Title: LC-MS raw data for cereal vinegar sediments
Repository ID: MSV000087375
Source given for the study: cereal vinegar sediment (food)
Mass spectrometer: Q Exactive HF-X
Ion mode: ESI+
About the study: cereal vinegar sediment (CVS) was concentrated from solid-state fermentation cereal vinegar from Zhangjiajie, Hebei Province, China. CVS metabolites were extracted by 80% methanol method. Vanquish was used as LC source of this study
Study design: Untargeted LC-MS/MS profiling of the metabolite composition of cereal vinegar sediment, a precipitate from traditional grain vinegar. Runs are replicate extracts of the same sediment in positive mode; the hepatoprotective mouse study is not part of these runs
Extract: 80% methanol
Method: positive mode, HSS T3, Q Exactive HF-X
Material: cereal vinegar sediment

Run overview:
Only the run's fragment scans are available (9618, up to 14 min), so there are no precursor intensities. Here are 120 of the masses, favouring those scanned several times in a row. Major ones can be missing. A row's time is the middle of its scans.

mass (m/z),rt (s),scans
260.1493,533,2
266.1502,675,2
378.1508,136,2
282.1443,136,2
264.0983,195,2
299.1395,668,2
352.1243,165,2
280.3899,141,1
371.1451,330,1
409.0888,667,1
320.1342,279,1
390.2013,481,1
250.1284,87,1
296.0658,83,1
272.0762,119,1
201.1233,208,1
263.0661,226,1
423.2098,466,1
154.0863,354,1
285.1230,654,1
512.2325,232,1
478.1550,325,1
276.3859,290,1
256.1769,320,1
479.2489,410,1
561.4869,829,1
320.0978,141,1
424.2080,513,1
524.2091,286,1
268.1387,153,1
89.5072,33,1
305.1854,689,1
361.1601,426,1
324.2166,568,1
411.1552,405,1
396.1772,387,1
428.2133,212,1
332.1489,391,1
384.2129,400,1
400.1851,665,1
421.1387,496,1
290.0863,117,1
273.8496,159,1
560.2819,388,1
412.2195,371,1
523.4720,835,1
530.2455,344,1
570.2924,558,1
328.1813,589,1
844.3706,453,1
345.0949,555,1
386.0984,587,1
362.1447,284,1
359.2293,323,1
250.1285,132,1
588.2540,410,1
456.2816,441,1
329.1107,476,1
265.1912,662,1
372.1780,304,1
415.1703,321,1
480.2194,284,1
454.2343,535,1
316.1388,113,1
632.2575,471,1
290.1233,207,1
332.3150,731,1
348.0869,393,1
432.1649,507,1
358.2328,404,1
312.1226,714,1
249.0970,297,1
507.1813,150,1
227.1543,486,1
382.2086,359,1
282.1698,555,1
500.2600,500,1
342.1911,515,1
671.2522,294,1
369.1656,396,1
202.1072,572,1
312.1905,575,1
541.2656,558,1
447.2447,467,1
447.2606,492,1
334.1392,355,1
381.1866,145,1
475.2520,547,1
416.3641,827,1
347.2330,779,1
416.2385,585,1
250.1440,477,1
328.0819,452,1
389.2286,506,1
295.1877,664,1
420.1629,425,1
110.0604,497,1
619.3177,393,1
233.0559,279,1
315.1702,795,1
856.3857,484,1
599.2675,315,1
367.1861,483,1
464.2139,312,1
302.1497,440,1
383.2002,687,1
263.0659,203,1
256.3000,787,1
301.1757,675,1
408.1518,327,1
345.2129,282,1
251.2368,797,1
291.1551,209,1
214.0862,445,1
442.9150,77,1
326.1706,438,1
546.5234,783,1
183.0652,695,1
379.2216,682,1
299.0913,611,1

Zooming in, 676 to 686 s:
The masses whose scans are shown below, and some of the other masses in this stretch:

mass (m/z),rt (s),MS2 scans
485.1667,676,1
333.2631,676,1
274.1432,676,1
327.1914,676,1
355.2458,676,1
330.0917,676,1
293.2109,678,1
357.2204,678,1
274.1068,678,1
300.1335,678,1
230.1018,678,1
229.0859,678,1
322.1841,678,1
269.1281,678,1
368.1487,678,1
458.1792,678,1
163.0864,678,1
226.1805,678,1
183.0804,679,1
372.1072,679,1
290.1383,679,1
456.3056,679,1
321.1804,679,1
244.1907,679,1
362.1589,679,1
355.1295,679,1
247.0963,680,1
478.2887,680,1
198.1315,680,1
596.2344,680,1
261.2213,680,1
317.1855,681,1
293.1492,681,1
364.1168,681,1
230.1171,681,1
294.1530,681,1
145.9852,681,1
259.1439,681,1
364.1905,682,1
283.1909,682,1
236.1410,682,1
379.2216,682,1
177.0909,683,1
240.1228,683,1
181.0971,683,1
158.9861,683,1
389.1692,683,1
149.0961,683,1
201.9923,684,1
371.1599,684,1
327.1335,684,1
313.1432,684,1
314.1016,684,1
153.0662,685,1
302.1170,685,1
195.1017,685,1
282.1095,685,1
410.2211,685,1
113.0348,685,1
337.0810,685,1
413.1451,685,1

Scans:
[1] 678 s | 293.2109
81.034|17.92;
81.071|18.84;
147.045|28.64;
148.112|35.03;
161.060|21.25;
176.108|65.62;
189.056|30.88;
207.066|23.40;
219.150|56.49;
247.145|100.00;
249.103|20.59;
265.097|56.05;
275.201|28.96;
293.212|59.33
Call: Composition C18H29O3+; not identified further. This scan alone may not settle the call.

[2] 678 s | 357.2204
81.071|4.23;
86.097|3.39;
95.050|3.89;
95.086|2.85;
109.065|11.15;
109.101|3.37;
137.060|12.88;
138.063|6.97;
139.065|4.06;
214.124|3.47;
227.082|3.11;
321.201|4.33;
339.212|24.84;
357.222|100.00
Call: Neutral losses: H2O to 339.212, 2 H2O to 321.201. Ranked ion formulas (unconfirmed): C18H33N2O3S+, score 0.88. The first would be C18H32N2O3S as [M+H]+. If C18H33N2O3S+: assigned product ions: 339.212 C18H31N2O2S+, 321.201 C18H29N2OS+, 137.060 C8H9O2+, 109.101 C8H13+, 109.065 C7H9O+, 95.086 C7H11+, 95.050 C6H7O+, 86.097 C5H12N+, 81.071 C6H9+. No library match.

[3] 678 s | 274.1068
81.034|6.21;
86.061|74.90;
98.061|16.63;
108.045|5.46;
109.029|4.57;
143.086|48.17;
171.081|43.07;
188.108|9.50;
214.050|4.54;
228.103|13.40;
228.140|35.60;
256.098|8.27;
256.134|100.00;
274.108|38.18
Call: C15H16NO4+; most likely C15H15NO4 as [M+H]+. No structure assigned. This scan alone may not settle the call.
Peak formulas, by exact mass: 81.034 C5H5O+ | 86.061 C4H8NO+ | 98.061 C5H8NO+ | 108.045 C6H6NO+ | 109.029 C6H5O2+ | 143.086 C11H11+ | 171.081 C12H11O+ | 188.108 C12H14NO+ (loss of C3H2O3) | 214.050 C12H8NO3+ (loss of C3H8O) | 228.103 C14H14NO2+ (loss of CH2O2) | 256.098 C15H14NO3+ (loss of H2O) | 274.108 C15H16NO4+ (precursor)

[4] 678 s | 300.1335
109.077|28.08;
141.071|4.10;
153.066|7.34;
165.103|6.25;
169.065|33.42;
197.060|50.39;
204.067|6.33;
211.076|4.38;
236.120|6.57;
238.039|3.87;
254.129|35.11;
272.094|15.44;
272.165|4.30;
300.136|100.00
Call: Neutral losses: CH2O2 to 254.129, CH2O2 + H2O to 236.120. Ranked ion formulas (unconfirmed): C16H18N3O3+, score 0.56. The first would be C16H17N3O3 as [M+H]+. If C16H18N3O3+: fragments: 254.129 C15H16N3O+, 236.120 C15H14N3+, 211.076 C14H11O2+, 204.067 C11H10NO3+, 197.060 C13H9O2+, 169.065 C12H9O+, 165.103 C9H13N2O+, 153.066 C7H9N2O2+, 141.071 C11H9+, 109.077 C6H9N2+. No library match.

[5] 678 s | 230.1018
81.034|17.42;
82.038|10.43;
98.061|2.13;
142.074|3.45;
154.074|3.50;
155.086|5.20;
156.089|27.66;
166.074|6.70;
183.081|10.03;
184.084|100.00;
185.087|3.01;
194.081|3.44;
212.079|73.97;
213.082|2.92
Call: Low-mass fragments fit 155.086 C12H11+, 81.034 C5H5O+. Formula: undetermined. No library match.

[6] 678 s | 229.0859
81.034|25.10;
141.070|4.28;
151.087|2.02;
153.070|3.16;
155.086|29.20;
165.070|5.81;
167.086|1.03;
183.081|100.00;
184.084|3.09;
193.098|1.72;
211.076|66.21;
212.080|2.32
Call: C14H13O3+; most likely C14H12O3 as [M+H]+. No structure assigned.
Peak formulas, by exact mass: 81.034 C5H5O+ | 141.070 C11H9+ (loss of C3H4O3) | 155.086 C12H11+ (loss of C2H2O3) | 165.070 C13H9+ (loss of CH2O2 + H2O) | 183.081 C13H11O+ (loss of CH2O2) | 211.076 C14H11O2+ (loss of H2O)

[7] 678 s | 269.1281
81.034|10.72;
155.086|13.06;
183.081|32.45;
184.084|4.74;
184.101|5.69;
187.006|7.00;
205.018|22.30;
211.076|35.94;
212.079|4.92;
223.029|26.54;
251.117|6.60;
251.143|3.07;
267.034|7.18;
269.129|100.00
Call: Composition C16H17N2O2+; not identified further. This ion alone may not settle the call.
Peak formulas, by exact mass: 81.034 C5H5O+ | 155.086 C12H11+ | 183.081 C13H11O+ (loss of C3H6N2O) | 184.101 C12H12N2+• | 211.076 C14H11O2+ (loss of C2H6N2) | 269.129 C16H17N2O2+ (precursor)

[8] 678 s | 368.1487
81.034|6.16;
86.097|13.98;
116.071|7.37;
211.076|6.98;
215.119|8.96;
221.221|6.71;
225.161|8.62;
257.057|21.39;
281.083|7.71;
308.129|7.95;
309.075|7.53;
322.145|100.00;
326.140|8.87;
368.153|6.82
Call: Tentative composition C21H22NO5+.
Peak formulas, by exact mass: 81.034 C5H5O+ | 86.097 C5H12N+ | 116.071 C5H10NO2+ | 211.076 C14H11O2+ | 281.083 C17H13O4+ (loss of C4H9NO) | 308.129 C19H18NO3+ (loss of C2H4O2) | 322.145 C20H20NO3+ (loss of CH2O2) | 326.140 C19H20NO4+ (loss of C2H2O) | 368.153 C21H22NO5+ (precursor)

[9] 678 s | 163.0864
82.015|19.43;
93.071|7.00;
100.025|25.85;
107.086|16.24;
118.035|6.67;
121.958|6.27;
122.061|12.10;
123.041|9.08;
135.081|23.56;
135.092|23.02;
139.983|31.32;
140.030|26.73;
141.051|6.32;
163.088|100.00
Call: Tentative composition C9H11N2O+.

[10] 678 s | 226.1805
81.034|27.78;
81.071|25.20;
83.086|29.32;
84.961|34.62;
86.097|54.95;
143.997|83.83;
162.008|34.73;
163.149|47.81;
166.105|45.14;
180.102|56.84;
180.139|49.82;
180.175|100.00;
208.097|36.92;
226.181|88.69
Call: Tentative composition C13H24NO2+.

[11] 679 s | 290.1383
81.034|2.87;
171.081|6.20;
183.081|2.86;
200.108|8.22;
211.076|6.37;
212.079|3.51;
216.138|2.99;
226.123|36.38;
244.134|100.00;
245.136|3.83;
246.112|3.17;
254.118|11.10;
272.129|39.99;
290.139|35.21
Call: C16H20NO4+; most likely C16H19NO4 as [M+H]+. No structure assigned.
Peak formulas, by exact mass: 171.081 C12H11O+ | 200.108 C13H14NO+ (loss of C3H6O3) | 211.076 C14H11O2+ | 226.123 C15H16NO+ (loss of CH2O2 + H2O) | 244.134 C15H18NO2+ (loss of CH2O2) | 254.118 C16H16NO2+ (loss of 2 H2O) | 272.129 C16H18NO3+ (loss of H2O) | 290.139 C16H20NO4+ (precursor)

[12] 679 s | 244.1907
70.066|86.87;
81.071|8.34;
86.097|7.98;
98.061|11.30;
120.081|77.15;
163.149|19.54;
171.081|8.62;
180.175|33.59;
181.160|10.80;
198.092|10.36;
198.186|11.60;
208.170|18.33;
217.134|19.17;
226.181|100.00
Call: C13H26NO3+; most likely C13H25NO3 as [M+H]+. No structure assigned.
Peak formulas, by exact mass: 70.066 C4H8N+ | 81.071 C6H9+ | 86.097 C5H12N+ | 98.061 C5H8NO+ | 120.081 C8H10N+ | 163.149 C12H19+ | 180.175 C12H22N+ (loss of CH2O2 + H2O) | 181.160 C12H21O+ (loss of CH5NO2) | 198.186 C12H24NO+ (loss of CH2O2) | 208.170 C13H22NO+ (loss of 2 H2O) | 226.181 C13H24NO2+ (loss of H2O)

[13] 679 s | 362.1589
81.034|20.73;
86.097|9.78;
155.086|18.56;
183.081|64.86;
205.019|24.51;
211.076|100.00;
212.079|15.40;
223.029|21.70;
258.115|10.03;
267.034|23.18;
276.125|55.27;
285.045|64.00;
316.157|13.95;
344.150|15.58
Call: Neutral losses: H2O to 344.150. Low-mass fragments fit 155.086 C12H11+, 86.097 C5H12N+, 81.034 C5H5O+. Formula: undetermined. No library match.

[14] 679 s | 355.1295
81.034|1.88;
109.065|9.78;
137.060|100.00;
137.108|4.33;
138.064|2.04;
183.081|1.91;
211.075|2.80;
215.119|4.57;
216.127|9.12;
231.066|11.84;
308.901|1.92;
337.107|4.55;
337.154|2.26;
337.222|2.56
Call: Low-mass fragments fit 109.065 C7H9O+. Ranked ion formulas (unconfirmed): C19H19N2O5+, score 0.24. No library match.

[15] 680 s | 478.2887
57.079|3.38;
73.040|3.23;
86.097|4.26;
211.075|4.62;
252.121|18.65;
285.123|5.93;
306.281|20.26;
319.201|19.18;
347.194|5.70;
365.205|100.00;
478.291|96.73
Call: C23H41N3NaO6+; most likely C23H41N3O6 as [M+Na]+. No structure assigned.
Peak formulas, by exact mass: 86.097 C5H12N+ | 306.281 C20H36NO+ | 319.201 C16H28N2NaO3+ | 365.205 C17H30N2NaO5+ | 478.291 C23H41N3NaO6+ (precursor)

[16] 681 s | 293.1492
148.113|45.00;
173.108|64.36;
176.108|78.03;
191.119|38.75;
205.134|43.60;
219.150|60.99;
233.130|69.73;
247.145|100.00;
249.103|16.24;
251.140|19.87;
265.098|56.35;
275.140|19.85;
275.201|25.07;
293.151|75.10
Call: C15H21N2O4+; most likely C15H20N2O4 as [M+H]+. No structure assigned.
Peak formulas, by exact mass: 148.113 C10H14N+ | 173.108 C11H13N2+ | 176.108 C11H14NO+ | 191.119 C11H15N2O+ | 205.134 C12H17N2O+ (loss of C3H4O3) | 219.150 C13H19N2O+ (loss of C2H2O3) | 233.130 C13H17N2O2+ (loss of C2H4O2) | 247.145 C14H19N2O2+ (loss of CH2O2) | 251.140 C13H19N2O3+ (loss of C2H2O) | 275.140 C15H19N2O3+ (loss of H2O) | 293.151 C15H21N2O4+ (precursor)

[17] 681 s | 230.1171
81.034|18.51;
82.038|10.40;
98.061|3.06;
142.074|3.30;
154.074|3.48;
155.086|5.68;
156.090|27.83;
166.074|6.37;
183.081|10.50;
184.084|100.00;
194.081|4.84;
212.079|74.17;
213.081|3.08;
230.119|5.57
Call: Low-mass fragments fit 155.086 C12H11+, 81.034 C5H5O+. Formula: undetermined. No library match.

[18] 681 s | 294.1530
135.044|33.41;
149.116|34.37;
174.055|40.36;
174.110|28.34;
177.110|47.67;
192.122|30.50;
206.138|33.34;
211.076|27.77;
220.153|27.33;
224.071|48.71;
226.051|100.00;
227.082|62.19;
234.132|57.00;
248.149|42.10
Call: Composition C15H21N2O4+; not identified further. What was isolated is the M+1 isotope of that ion.

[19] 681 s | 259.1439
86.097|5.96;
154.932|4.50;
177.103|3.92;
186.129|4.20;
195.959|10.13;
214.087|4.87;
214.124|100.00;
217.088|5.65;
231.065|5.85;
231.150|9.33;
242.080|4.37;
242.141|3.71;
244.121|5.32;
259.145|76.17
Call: C15H19N2O2+; most likely C15H18N2O2 as [M+H]+. No structure assigned.
Peak formulas, by exact mass: 86.097 C5H12N+ | 186.129 C13H16N+ (loss of C2H3NO2) | 214.087 C13H12NO2+ (loss of C2H7N) | 214.124 C14H16NO+ (loss of CH3NO) | 231.150 C14H19N2O+ (loss of CO) | 259.145 C15H19N2O2+ (precursor)

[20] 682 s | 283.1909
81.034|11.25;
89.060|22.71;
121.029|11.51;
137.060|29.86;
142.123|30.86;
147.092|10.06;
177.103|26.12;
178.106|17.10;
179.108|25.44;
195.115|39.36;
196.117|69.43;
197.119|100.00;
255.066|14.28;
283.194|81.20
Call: Low-mass fragments fit 147.092 C9H11N2+, 89.060 C4H9O2+, 81.034 C5H5O+. Often a marker: 89.060 (polyethylene glycol unit); isomers are possible. Formula: undetermined. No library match.

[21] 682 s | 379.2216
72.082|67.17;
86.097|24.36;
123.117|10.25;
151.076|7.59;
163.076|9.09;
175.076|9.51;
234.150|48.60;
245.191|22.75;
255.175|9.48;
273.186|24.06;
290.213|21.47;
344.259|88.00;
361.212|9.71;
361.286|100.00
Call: Low-mass fragments fit 123.117 C9H15+, 86.097 C5H12N+, 72.082 C4H10N+. Often a marker: 86.097 (leucine or isoleucine immonium); isomers are possible. Formula: undetermined. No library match.

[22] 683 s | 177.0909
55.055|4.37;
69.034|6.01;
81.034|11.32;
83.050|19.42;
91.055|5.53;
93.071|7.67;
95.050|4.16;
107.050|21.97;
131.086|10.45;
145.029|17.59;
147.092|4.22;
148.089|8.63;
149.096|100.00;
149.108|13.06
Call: Composition C11H13O2+; not identified further.
Peak formulas, by exact mass: 55.055 C4H7+ | 69.034 C4H5O+ | 81.034 C5H5O+ (loss of C6H8O) | 83.050 C5H7O+ (loss of C6H6O) | 91.055 C7H7+ (loss of C4H6O2) | 93.071 C7H9+ (loss of C4H4O2) | 95.050 C6H7O+ (loss of C5H6O) | 107.050 C7H7O+ (loss of C4H6O) | 131.086 C10H11+ (loss of CH2O2) | 149.096 C10H13O+ (loss of CO)

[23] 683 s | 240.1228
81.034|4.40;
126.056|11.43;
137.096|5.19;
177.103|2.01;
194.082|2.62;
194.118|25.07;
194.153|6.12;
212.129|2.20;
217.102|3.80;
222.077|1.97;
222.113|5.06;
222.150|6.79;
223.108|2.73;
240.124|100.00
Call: C12H18NO4+; most likely C12H17NO4 as [M+H]+. No structure assigned.
Peak formulas, by exact mass: 81.034 C5H5O+ | 126.056 C6H8NO2+ | 137.096 C9H13O+ | 194.082 C10H12NO3+ (loss of C2H6O) | 194.118 C11H16NO2+ (loss of CH2O2) | 212.129 C11H18NO3+ (loss of CO) | 222.113 C12H16NO3+ (loss of H2O) | 240.124 C12H18NO4+ (precursor)

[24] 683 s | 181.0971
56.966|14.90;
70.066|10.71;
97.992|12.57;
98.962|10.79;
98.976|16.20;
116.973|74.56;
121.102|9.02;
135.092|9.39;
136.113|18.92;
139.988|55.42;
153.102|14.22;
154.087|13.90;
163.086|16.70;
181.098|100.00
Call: Tentative composition C9H13N2O2+. This spectrum alone may not be enough to confirm it.

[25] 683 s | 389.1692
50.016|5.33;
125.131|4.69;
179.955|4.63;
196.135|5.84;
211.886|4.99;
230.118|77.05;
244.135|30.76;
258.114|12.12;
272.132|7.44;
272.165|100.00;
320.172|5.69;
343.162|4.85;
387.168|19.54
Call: Ranked ion formulas (unconfirmed): C20H25N2O6+, score 0.43. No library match.

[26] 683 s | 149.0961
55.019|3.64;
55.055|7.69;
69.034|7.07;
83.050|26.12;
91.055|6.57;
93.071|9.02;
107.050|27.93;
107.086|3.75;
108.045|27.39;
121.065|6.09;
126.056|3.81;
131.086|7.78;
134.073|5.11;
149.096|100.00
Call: Composition C10H13O+; not identified further.
Peak formulas, by exact mass: 55.019 C3H3O+ (loss of C7H10) | 55.055 C4H7+ (loss of C6H6O) | 69.034 C4H5O+ (loss of C6H8) | 83.050 C5H7O+ (loss of C5H6) | 91.055 C7H7+ (loss of C3H6O) | 93.071 C7H9+ (loss of C3H4O) | 107.050 C7H7O+ (loss of C3H6) | 107.086 C8H11+ (loss of C2H2O) | 121.065 C8H9O+ (loss of C2H4) | 131.086 C10H11+ (loss of H2O) | 134.073 C9H10O+• | 149.096 C10H13O+ (precursor)

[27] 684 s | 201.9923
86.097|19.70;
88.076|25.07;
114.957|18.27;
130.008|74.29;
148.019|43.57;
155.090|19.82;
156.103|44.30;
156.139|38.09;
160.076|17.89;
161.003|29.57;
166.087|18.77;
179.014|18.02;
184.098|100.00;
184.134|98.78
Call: Formula: undetermined. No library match.

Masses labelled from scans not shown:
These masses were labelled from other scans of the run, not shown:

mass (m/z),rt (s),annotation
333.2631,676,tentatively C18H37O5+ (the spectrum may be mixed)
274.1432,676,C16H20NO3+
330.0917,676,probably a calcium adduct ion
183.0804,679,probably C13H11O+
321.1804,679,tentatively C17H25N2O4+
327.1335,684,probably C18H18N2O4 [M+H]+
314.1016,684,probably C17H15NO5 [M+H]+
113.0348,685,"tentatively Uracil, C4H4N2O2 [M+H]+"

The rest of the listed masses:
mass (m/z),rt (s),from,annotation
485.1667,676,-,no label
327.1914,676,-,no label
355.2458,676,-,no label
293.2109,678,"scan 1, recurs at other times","probably C18H29O3+ (perhaps background, or a peak's tail)"
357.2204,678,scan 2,no label
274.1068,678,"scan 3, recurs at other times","probably C15H15NO4 [M+H]+ (perhaps background, or a peak's tail)"
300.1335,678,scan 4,no label
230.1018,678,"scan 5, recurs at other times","no label (perhaps background, or a peak's tail)"
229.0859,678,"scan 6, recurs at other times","probably C14H12O3 [M+H]+ (perhaps background, or a peak's tail)"
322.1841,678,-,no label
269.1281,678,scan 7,probably C16H17N2O2+
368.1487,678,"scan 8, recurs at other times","tentatively C21H22NO5+ (perhaps background, or a peak's tail)"
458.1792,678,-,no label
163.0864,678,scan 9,tentatively C9H11N2O+
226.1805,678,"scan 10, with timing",probably [M+H-H2O]+ of the molecule that gives 244.1907 (C13H25NO3)
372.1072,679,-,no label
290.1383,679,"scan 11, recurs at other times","probably C16H19NO4 [M+H]+ (perhaps background, or a peak's tail)"
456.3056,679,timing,probably [M+H]+ of the molecule that gives 478.2887 (C23H41N3O6)
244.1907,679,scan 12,probably C13H25NO3 [M+H]+
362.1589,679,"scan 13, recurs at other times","no label (perhaps background, or a peak's tail)"
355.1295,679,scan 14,no label
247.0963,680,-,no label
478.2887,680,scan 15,probably C23H41N3O6 [M+Na]+
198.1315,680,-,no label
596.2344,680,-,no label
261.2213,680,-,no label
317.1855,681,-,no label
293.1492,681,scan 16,probably C15H20N2O4 [M+H]+
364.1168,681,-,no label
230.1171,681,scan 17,no label
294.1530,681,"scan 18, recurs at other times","perhaps an isotope peak of C15H21N2O4+ (perhaps background, or a peak's tail)"
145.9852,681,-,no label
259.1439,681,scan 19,probably C15H18N2O2 [M+H]+
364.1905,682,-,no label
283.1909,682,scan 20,no label
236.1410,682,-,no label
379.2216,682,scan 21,no label
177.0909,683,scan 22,C11H13O2+
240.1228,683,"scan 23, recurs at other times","probably C12H17NO4 [M+H]+ (perhaps background, or a peak's tail)"
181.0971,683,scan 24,tentatively C9H13N2O2+
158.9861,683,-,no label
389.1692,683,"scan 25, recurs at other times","no label (perhaps background, or a peak's tail)"
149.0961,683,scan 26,C10H13O+
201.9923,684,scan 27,no label
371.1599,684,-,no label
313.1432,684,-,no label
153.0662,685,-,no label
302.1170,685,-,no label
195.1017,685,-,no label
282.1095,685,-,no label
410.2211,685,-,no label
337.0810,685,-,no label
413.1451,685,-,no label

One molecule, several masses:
- At 679 s, 2 masses probably come from one molecule, C13H25NO3: 244.1907 [M+H]+ and 226.1805 [M+H-H2O]+.
- At 680 s, 2 masses probably come from one molecule, C23H41N3O6: 478.2887 [M+Na]+ and 456.3056 [M+H]+.